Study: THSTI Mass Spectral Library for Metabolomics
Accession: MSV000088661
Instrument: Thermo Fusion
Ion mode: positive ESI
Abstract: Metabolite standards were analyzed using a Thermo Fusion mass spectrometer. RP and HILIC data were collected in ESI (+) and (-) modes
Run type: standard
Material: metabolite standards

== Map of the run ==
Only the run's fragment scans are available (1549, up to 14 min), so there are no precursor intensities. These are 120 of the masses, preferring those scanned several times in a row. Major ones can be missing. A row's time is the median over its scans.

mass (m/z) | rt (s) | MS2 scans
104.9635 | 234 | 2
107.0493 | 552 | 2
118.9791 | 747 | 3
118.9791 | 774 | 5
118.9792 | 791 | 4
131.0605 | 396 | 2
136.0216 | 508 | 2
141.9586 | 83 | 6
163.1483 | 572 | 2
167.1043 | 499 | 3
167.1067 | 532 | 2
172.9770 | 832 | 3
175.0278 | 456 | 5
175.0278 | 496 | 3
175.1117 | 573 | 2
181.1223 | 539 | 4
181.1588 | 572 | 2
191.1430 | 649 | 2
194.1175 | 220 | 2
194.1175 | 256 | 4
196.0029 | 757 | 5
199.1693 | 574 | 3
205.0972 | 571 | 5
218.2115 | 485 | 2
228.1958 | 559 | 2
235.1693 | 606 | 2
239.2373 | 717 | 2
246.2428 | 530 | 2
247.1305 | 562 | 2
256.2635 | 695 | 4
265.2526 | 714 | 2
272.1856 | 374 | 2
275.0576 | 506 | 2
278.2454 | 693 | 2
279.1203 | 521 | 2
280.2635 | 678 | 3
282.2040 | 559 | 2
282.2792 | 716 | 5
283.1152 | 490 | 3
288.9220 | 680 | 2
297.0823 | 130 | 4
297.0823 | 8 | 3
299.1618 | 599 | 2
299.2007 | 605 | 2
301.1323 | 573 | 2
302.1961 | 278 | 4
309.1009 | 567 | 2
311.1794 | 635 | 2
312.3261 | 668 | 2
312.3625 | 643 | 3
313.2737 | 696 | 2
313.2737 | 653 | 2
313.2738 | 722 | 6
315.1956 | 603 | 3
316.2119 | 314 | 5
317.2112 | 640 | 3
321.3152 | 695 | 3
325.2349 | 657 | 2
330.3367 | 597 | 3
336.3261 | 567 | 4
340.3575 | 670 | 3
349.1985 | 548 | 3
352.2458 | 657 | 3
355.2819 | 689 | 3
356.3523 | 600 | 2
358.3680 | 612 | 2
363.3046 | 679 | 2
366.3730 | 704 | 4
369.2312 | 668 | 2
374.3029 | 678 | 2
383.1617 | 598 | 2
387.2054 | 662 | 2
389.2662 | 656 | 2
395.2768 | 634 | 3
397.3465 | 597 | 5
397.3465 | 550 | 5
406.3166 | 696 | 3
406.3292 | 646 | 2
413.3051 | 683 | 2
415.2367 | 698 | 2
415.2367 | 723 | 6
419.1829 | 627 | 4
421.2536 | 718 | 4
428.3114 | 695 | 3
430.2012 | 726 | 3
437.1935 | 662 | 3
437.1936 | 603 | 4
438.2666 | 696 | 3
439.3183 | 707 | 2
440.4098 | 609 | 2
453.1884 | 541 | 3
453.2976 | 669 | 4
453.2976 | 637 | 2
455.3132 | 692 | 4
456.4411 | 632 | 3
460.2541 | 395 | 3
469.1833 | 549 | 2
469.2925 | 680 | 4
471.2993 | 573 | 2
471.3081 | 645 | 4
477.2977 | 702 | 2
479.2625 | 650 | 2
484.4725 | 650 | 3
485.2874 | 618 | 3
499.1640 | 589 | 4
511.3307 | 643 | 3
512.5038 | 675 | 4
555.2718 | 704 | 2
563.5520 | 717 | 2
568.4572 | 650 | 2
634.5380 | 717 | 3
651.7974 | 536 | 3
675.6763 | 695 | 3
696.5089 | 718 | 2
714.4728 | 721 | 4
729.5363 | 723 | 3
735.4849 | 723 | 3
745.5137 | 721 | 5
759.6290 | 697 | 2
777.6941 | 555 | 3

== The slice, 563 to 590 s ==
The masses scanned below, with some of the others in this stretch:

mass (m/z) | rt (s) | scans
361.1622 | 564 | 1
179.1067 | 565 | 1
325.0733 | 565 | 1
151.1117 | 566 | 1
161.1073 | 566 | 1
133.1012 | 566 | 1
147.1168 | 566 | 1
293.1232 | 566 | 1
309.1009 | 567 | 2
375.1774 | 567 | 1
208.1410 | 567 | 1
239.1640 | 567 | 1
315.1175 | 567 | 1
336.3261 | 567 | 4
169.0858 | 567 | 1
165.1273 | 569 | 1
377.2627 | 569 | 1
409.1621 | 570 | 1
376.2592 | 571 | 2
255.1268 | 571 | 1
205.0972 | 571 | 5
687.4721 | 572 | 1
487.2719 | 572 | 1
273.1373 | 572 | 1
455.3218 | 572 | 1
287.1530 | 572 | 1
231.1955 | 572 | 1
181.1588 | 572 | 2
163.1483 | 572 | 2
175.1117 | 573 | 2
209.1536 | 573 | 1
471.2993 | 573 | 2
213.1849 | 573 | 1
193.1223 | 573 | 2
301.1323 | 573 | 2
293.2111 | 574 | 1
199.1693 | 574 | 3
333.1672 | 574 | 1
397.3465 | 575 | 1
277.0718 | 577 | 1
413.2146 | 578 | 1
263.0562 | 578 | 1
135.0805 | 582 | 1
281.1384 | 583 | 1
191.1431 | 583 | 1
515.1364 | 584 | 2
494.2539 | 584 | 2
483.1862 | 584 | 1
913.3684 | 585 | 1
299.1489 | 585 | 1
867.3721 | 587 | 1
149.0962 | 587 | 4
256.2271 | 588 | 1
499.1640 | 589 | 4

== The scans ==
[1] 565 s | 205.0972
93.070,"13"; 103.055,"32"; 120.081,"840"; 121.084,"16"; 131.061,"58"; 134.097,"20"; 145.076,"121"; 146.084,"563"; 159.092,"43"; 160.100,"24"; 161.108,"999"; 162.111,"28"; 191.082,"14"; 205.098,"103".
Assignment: Likely formula C11H12N2O2 ([M+H]+, ion C11H13N2O2+). (p = 0.89).
Peak formulas, by exact mass:
205.098 = C11H13N2O2+ precursor
161.108 = C10H13N2+ loss of CO2
159.092 = C10H11N2+ loss of CH2O2
146.084 = C9H10N2+•
145.076 = C9H9N2+ loss of C2H4O2
131.061 = C8H7N2+ loss of C3H6O2
120.081 = C8H10N+ loss of C3H3NO2
Chance of each structure for C11H12N2O2 [M+H]+:
methyl 5,6-dimethylbenzimidazole-1-carboxylate, COC(=O)n1cnc2cc(C)c(C)cc21: 0.40
Cc1cc2nc(C)n(C(=O)O)c2cc1C (in silico): 0.04
none of these: 0.56

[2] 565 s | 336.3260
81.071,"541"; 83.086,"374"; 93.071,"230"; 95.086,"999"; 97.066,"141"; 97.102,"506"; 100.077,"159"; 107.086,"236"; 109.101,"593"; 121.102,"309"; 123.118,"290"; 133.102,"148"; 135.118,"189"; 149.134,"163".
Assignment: A weak lead: FA 22:2 amide, C22H41NO, [M+H]+. (p = 0.74).
Peak formulas, by exact mass:
149.134 = C11H17+
135.118 = C10H15+
133.102 = C10H13+
123.118 = C9H15+
121.102 = C9H13+
109.101 = C8H13+
107.086 = C8H11+
100.077 = C5H10NO+
97.102 = C7H13+
97.066 = C6H9O+
95.086 = C7H11+
93.071 = C7H9+
83.086 = C6H11+
81.071 = C6H9+

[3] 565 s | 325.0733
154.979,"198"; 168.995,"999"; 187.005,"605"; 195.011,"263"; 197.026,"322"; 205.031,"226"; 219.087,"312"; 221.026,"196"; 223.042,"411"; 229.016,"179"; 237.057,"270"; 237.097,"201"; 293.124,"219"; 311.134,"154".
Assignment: No annotation.

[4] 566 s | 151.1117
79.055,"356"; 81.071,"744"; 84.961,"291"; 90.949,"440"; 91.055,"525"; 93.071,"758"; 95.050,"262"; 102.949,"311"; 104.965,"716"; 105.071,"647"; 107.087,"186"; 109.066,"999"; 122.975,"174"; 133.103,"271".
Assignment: The ion is C10H15O+. (p = 0.99).
Peak formulas, by exact mass:
109.066 = C7H9O+ loss of C3H6
107.087 = C8H11+ loss of C2H4O
105.071 = C8H9+ loss of C2H6O
95.050 = C6H7O+ loss of C4H8
93.071 = C7H9+ loss of C3H6O
91.055 = C7H7+ loss of C3H8O
81.071 = C6H9+ loss of C4H6O
79.055 = C6H7+ loss of C4H8O
Chance of each structure for C10H14O [M+H]+:
Perillaldehyde, C=C(C)C1CC=C(C=O)CC1: 0.22
7,7-dimethylbicyclo[4.1.0]hept-2-ene-3-carbaldehyde, CC1(C)C2C=C(C=O)CCC21: 0.14
Pinocarvone, C=C1C(=O)CC2CC1C2(C)C: 0.11
6-methyl-1,4,5,6,7,7a-hexahydroinden-2-one, CC1CCC2=CC(=O)CC2C1: 0.03
none of these: 0.50

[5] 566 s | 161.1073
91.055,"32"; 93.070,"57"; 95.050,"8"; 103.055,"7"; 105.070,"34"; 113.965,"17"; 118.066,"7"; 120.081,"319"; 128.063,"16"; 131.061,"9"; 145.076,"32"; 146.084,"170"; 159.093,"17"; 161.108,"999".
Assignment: The ion is C10H13N2+. (p = 0.99). Class: Benzimidazoles.
Peak formulas, by exact mass:
161.108 = C10H13N2+ precursor
146.084 = C9H10N2+•
145.076 = C9H9N2+ loss of CH4
120.081 = C8H10N+ loss of C2H3N
105.070 = C8H9+ loss of C2H4N2
93.070 = C7H9+ loss of C3H4N2
91.055 = C7H7+ loss of C3H6N2

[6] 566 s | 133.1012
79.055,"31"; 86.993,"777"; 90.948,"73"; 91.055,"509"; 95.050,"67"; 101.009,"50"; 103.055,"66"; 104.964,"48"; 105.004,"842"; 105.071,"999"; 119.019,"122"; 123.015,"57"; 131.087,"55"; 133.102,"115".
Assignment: The ion is C10H13+. May be an in-source fragment. Much of the strong signal is not assigned to this ion.

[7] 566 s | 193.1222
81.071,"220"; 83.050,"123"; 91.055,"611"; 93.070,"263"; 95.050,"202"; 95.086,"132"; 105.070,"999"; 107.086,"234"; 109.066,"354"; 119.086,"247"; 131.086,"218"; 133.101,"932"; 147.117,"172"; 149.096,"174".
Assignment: The ion is C12H17O2+. (p = 1.00).
Peak formulas, by exact mass:
149.096 = C10H13O+ loss of C2H4O
147.117 = C11H15+ loss of CH2O2
133.101 = C10H13+ loss of C2H4O2
131.086 = C10H11+ loss of C2H6O2
119.086 = C9H11+ loss of C3H6O2
109.066 = C7H9O+ loss of C5H8O
107.086 = C8H11+ loss of C4H6O2
105.070 = C8H9+ loss of C4H8O2
95.086 = C7H11+ loss of C5H6O2
95.050 = C6H7O+ loss of C6H10O
93.070 = C7H9+
91.055 = C7H7+
83.050 = C5H7O+
81.071 = C6H9+

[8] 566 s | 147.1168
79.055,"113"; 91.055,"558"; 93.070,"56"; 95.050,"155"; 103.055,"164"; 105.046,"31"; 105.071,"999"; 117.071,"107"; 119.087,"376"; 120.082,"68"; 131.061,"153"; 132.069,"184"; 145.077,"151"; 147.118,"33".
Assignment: The ion is C11H15+. (p = 1.00).
Peak formulas, by exact mass:
147.118 = C11H15+ precursor
119.087 = C9H11+ loss of C2H4
117.071 = C9H9+ loss of C2H6
105.071 = C8H9+ loss of C3H6
103.055 = C8H7+ loss of C3H8
93.070 = C7H9+ loss of C4H6
91.055 = C7H7+ loss of C4H8
79.055 = C6H7+ loss of C5H8

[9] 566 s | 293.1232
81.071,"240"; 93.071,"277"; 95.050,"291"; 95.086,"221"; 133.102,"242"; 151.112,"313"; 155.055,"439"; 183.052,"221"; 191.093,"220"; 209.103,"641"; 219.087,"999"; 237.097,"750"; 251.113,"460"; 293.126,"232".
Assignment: Best ion formula, uncertain: C12H21O8+. (p = 0.73).
Peak formulas, by exact mass:
293.126 = C12H21O8+ precursor
251.113 = C10H19O7+ loss of C2H2O
237.097 = C9H17O7+ loss of C3H4O
219.087 = C9H15O6+ loss of C3H6O2
209.103 = C8H17O6+ loss of C4H4O2
155.055 = C4H11O6+
151.112 = C10H15O+
133.102 = C10H13+
95.086 = C7H11+
95.050 = C6H7O+
93.071 = C7H9+
81.071 = C6H9+

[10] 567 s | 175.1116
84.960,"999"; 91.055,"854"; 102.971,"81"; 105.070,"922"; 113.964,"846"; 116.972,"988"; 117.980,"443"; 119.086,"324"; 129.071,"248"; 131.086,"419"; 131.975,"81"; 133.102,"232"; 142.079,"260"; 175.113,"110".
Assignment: Best ion formula, uncertain: C12H15O+.

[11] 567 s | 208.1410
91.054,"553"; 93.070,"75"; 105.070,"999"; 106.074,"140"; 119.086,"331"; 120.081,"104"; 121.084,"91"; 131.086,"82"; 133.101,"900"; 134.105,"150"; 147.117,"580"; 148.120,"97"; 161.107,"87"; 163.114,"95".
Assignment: No annotation.

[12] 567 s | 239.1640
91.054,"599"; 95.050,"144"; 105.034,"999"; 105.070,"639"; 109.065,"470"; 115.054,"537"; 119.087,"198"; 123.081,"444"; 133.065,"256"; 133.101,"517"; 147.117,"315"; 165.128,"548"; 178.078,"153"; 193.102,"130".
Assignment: Likely formula C14H22O3 ([M+H]+, ion C14H23O3+). (p = 0.72).
Peak formulas, by exact mass:
165.128 = C11H17O+ loss of C3H6O2
147.117 = C11H15+ loss of C3H8O3
133.101 = C10H13+
123.081 = C8H11O+
119.087 = C9H11+
115.054 = C9H7+
109.065 = C7H9O+
105.070 = C8H9+
105.034 = C7H5O+
95.050 = C6H7O+
91.054 = C7H7+

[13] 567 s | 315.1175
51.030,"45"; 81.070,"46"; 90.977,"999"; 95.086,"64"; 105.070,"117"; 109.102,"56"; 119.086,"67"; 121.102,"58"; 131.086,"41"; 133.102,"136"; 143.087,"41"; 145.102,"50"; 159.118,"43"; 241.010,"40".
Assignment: By mass alone: 119.086 C9H11+, 105.070 C8H9+, 95.086 C7H11+.

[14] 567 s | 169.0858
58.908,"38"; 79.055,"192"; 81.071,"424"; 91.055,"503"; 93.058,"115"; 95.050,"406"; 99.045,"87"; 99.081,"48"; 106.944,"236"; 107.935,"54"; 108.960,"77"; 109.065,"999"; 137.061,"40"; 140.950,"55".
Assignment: The ion is C9H13O3+. (p = 1.00).
Peak formulas, by exact mass:
109.065 = C7H9O+ loss of C2H4O2
99.081 = C6H11O+ loss of C3H2O2
99.045 = C5H7O2+ loss of C4H6O
95.050 = C6H7O+ loss of C3H6O2
91.055 = C7H7+ loss of C2H6O3
81.071 = C6H9+ loss of C3H4O3
79.055 = C6H7+ loss of C3H6O3

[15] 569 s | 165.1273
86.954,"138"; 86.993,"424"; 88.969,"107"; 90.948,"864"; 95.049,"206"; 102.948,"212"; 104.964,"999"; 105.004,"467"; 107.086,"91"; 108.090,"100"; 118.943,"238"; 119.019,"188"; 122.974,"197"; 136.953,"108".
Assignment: The ion is C11H17O+. This ion alone may not settle the call. Much of the strong signal is not assigned to this ion.

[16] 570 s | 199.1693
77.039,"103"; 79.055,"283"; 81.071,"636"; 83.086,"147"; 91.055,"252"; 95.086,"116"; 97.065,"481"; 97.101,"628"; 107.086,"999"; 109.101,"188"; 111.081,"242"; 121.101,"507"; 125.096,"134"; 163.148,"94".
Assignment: Likely formula C12H22O2 ([M+H]+, ion C12H23O2+). (p = 0.75).
Peak formulas, by exact mass:
163.148 = C12H19+ loss of 2 H2O
125.096 = C8H13O+ loss of C4H10O
121.101 = C9H13+
111.081 = C7H11O+ loss of C5H12O
109.101 = C8H13+ loss of C4H10O2
107.086 = C8H11+
97.101 = C7H13+
97.065 = C6H9O+
95.086 = C7H11+
91.055 = C7H7+
83.086 = C6H11+
81.071 = C6H9+
79.055 = C6H7+
77.039 = C6H5+

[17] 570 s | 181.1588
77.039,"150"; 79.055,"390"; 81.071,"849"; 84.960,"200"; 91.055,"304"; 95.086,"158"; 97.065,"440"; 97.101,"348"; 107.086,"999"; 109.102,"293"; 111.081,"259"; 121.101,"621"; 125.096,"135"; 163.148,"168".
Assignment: Likely formula C12H20O ([M+H]+, ion C12H21O+). (p = 0.84).
Peak formulas, by exact mass:
163.148 = C12H19+ loss of H2O
125.096 = C8H13O+ loss of C4H8
121.101 = C9H13+ loss of C3H8O
111.081 = C7H11O+ loss of C5H10
109.102 = C8H13+ loss of C4H8O
107.086 = C8H11+ loss of C4H10O
97.101 = C7H13+ loss of C5H8O
97.065 = C6H9O+ loss of C6H12
95.086 = C7H11+ loss of C5H10O
91.055 = C7H7+
81.071 = C6H9+
79.055 = C6H7+
77.039 = C6H5+

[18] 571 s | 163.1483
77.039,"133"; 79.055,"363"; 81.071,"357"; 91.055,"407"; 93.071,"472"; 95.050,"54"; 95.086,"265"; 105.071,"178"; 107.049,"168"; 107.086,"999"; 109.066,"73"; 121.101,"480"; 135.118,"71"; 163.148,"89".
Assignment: Appears at about the same time as scan 17, and together they fit one molecule, C12H20O, as [M+H]+ there and [M+H-H2O]+ here. That would make the ion C12H19+.
Peak formulas, by exact mass:
163.148 = C12H19+ precursor
135.118 = C10H15+ loss of C2H4
121.101 = C9H13+ loss of C3H6
107.086 = C8H11+ loss of C4H8
105.071 = C8H9+ loss of C4H10
95.086 = C7H11+ loss of C5H8
93.071 = C7H9+ loss of C5H10
91.055 = C7H7+ loss of C5H12
81.071 = C6H9+ loss of C6H10
79.055 = C6H7+ loss of C6H12
77.039 = C6H5+ loss of C6H14

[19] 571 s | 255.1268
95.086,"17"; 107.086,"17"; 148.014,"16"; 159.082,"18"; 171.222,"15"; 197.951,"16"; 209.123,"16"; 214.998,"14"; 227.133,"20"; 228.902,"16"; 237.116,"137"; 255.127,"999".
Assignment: Losses from the precursor: H2O to 237.116, CO to 227.133, CH2O2 to 209.123. By mass alone: 107.086 C8H11+.

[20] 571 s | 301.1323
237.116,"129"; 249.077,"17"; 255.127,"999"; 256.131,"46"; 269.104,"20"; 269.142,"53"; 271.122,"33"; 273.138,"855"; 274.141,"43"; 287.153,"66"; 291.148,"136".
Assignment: Losses from the precursor: CO to 273.138, CH2O2 to 255.127, CH2O2 + H2O to 237.116.

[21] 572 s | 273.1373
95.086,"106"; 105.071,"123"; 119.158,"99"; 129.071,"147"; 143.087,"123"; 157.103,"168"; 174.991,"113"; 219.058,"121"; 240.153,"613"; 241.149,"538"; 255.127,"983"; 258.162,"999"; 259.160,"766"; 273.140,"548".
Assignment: Losses from the precursor: H2O to 255.127. By mass alone: 95.086 C7H11+.

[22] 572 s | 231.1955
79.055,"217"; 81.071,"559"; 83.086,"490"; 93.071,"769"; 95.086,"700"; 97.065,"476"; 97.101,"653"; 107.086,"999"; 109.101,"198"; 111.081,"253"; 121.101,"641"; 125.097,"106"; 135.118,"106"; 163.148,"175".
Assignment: Likely formula C13H26O3 ([M+H]+, ion C13H27O3+). (p = 0.94).
Peak formulas, by exact mass:
163.148 = C12H19+
135.118 = C10H15+
125.097 = C8H13O+
121.101 = C9H13+
111.081 = C7H11O+
109.101 = C8H13+
107.086 = C8H11+
97.101 = C7H13+
97.065 = C6H9O+
95.086 = C7H11+
93.071 = C7H9+
83.086 = C6H11+
81.071 = C6H9+
79.055 = C6H7+
Chance of each structure for C13H26O3 [M+H]+:
methyl 10-hydroxydodecanoate, CCC(O)CCCCCCCCC(=O)OC: 0.06
12-Methoxydodecanoate, COCCCCCCCCCCCC(=O)O: 0.04
none of these: 0.90

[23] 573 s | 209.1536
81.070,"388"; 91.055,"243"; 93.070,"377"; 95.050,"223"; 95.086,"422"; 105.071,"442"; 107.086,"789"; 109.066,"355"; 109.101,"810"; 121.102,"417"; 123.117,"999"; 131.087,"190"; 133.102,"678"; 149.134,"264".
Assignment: The ion is C13H21O2+. (p = 1.00).
Peak formulas, by exact mass:
149.134 = C11H17+ loss of C2H4O2
133.102 = C10H13+ loss of C3H8O2
131.087 = C10H11+
123.117 = C9H15+ loss of C4H6O2
121.102 = C9H13+ loss of C4H8O2
109.101 = C8H13+
109.066 = C7H9O+
107.086 = C8H11+
105.071 = C8H9+
95.086 = C7H11+
95.050 = C6H7O+
93.070 = C7H9+
91.055 = C7H7+
81.070 = C6H9+

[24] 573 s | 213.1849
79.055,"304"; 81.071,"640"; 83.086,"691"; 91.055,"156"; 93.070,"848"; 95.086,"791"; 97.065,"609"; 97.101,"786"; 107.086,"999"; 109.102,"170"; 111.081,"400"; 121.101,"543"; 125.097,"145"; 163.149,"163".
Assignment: Elutes with scan 22, and the two masses fit one molecule, C13H26O3, as [M+H]+ there and [M+H-H2O]+ here. Without that clue: A weak lead: FA 12:1 methyl ester, C13H24O2, [M+H]+. (p = 0.55).
Peak formulas, by exact mass:
163.149 = C12H19+
125.097 = C8H13O+ loss of C5H12O
111.081 = C7H11O+
109.102 = C8H13+
107.086 = C8H11+
97.101 = C7H13+
97.065 = C6H9O+
95.086 = C7H11+
93.070 = C7H9+
91.055 = C7H7+
83.086 = C6H11+
81.071 = C6H9+
79.055 = C6H7+

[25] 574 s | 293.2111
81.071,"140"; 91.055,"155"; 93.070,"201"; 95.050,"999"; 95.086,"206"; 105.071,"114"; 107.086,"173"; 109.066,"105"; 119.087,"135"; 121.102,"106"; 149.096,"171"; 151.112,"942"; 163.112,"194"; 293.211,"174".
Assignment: The ion is C18H29O3+. (p = 1.00).
Peak formulas, by exact mass:
293.211 = C18H29O3+ precursor
163.112 = C11H15O+
151.112 = C10H15O+
149.096 = C10H13O+
121.102 = C9H13+
119.087 = C9H11+
109.066 = C7H9O+
107.086 = C8H11+
105.071 = C8H9+
95.086 = C7H11+
95.050 = C6H7O+
93.070 = C7H9+
91.055 = C7H7+
81.071 = C6H9+

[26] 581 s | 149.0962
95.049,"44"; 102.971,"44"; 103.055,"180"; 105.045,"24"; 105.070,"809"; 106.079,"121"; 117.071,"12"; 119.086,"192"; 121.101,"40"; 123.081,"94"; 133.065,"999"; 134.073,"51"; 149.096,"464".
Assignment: The ion is C10H13O+. (p = 1.00).
Peak formulas, by exact mass:
149.096 = C10H13O+ precursor
133.065 = C9H9O+ loss of CH4
123.081 = C8H11O+ loss of C2H2
121.101 = C9H13+ loss of CO
119.086 = C9H11+ loss of CH2O
106.079 = C8H10+•
105.070 = C8H9+ loss of C2H4O
103.055 = C8H7+ loss of C2H6O
95.049 = C6H7O+ loss of C4H6

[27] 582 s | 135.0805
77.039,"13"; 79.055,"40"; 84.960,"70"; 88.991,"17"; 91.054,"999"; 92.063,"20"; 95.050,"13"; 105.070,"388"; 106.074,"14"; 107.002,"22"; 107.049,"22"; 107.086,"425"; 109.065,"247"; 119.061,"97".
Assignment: The ion is C9H11O+. (p = 1.00).
Peak formulas, by exact mass:
109.065 = C7H9O+ loss of C2H2
107.086 = C8H11+ loss of CO
105.070 = C8H9+ loss of CH2O
91.054 = C7H7+ loss of C2H4O

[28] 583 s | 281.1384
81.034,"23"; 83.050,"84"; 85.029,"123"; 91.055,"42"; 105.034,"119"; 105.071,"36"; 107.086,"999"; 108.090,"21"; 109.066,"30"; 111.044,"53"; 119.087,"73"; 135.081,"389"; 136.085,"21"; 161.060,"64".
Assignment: The ion is C15H21O5+. (p = 1.00).
Peak formulas, by exact mass:
161.060 = C10H9O2+
135.081 = C9H11O+
119.087 = C9H11+
111.044 = C6H7O2+
107.086 = C8H11+
105.034 = C7H5O+
91.055 = C7H7+
85.029 = C4H5O2+
83.050 = C5H7O+

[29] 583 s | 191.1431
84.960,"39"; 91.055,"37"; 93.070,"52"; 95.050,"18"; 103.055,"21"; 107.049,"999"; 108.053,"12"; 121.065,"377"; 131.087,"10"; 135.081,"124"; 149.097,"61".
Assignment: The ion is C13H19O+. (p = 1.00).
Peak formulas, by exact mass:
149.097 = C10H13O+ loss of C3H6
135.081 = C9H11O+ loss of C4H8
121.065 = C8H9O+ loss of C5H10
107.049 = C7H7O+ loss of C6H12
93.070 = C7H9+ loss of C6H10O

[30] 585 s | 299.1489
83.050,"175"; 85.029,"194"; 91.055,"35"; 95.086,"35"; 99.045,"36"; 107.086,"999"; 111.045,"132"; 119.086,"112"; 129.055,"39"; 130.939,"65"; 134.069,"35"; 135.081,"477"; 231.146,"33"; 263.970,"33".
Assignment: Likely formula C15H22O6 ([M+H]+, ion C15H23O6+). (p = 0.93).
Peak formulas, by exact mass:
135.081 = C9H11O+
119.086 = C9H11+
111.045 = C6H7O2+
107.086 = C8H11+
85.029 = C4H5O2+
83.050 = C5H7O+
Chance of each structure for C15H22O6 [M+H]+:
Cc1ccc(C2OCC(O)C(C(O)C(O)CO)O2)cc1C: 0.08
Cc1ccc(C2OC(CO)C(O)C(C(O)CO)O2)cc1C: 0.08
Cc1ccc(C2OCC(O)C(C(O)C(O)CO)O2)c(C)c1: 0.06
none of these: 0.78

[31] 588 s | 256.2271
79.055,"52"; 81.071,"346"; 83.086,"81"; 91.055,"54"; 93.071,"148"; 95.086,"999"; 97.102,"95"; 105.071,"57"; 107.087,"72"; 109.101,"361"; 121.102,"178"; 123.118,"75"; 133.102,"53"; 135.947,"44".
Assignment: Likely formula C15H26O2 ([M+NH4]+, ion C15H30NO2+). (p = 0.86).
Peak formulas, by exact mass:
133.102 = C10H13+
123.118 = C9H15+
121.102 = C9H13+
109.101 = C8H13+
107.087 = C8H11+
105.071 = C8H9+
97.102 = C7H13+
95.086 = C7H11+
93.071 = C7H9+
91.055 = C7H7+
83.086 = C6H11+
81.071 = C6H9+
79.055 = C6H7+

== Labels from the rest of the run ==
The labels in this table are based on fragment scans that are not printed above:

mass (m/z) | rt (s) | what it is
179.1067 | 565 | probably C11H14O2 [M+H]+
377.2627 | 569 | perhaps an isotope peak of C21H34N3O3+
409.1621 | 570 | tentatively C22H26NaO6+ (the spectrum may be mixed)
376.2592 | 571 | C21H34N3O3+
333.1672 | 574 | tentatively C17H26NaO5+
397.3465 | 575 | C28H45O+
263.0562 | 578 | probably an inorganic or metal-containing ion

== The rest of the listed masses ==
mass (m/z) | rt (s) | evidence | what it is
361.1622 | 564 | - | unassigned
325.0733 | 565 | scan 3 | unassigned
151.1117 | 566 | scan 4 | C10H15O+
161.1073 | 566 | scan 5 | C10H13N2+
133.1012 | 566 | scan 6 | probably C10H13+ (the spectrum may be mixed)
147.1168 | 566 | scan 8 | C11H15+
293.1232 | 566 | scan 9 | tentatively C12H21O8+
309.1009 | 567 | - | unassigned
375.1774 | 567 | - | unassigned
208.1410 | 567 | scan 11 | unassigned
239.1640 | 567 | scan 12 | probably C14H22O3 [M+H]+
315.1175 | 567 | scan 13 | unassigned
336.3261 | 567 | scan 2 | tentatively FA 22:2 amide, C22H41NO [M+H]+, usually a lab contaminant
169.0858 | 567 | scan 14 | C9H13O3+
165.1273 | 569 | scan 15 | probably C11H17O+ (the spectrum may be mixed)
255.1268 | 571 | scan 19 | unassigned
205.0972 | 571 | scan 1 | probably C11H12N2O2 [M+H]+
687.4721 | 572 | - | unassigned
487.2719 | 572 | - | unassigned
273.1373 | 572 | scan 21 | unassigned
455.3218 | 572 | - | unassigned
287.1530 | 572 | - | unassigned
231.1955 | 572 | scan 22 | probably C13H26O3 [M+H]+
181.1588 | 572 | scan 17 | probably C12H20O [M+H]+
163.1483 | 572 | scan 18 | C12H19+
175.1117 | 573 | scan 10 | tentatively C12H15O+
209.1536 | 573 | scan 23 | C13H21O2+
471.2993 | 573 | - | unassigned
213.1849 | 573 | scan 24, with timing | tentatively FA 12:1 methyl ester, C13H24O2 [M+H]+, though it may just be [M+H-H2O]+ of the molecule that gives 231.1955 (C13H26O3)
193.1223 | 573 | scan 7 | C12H17O2+
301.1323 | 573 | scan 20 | unassigned
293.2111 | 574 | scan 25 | C18H29O3+
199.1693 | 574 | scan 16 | probably C12H22O2 [M+H]+
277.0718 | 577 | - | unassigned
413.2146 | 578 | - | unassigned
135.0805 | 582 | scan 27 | C9H11O+
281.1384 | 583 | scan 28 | C15H21O5+
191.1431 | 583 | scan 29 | C13H19O+
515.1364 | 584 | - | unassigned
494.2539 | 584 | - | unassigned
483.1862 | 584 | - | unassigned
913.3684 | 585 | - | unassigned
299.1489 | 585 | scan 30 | probably C15H22O6 [M+H]+
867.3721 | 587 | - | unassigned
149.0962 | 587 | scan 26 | C10H13O+
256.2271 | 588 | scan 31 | probably C15H26O2 [M+NH4]+
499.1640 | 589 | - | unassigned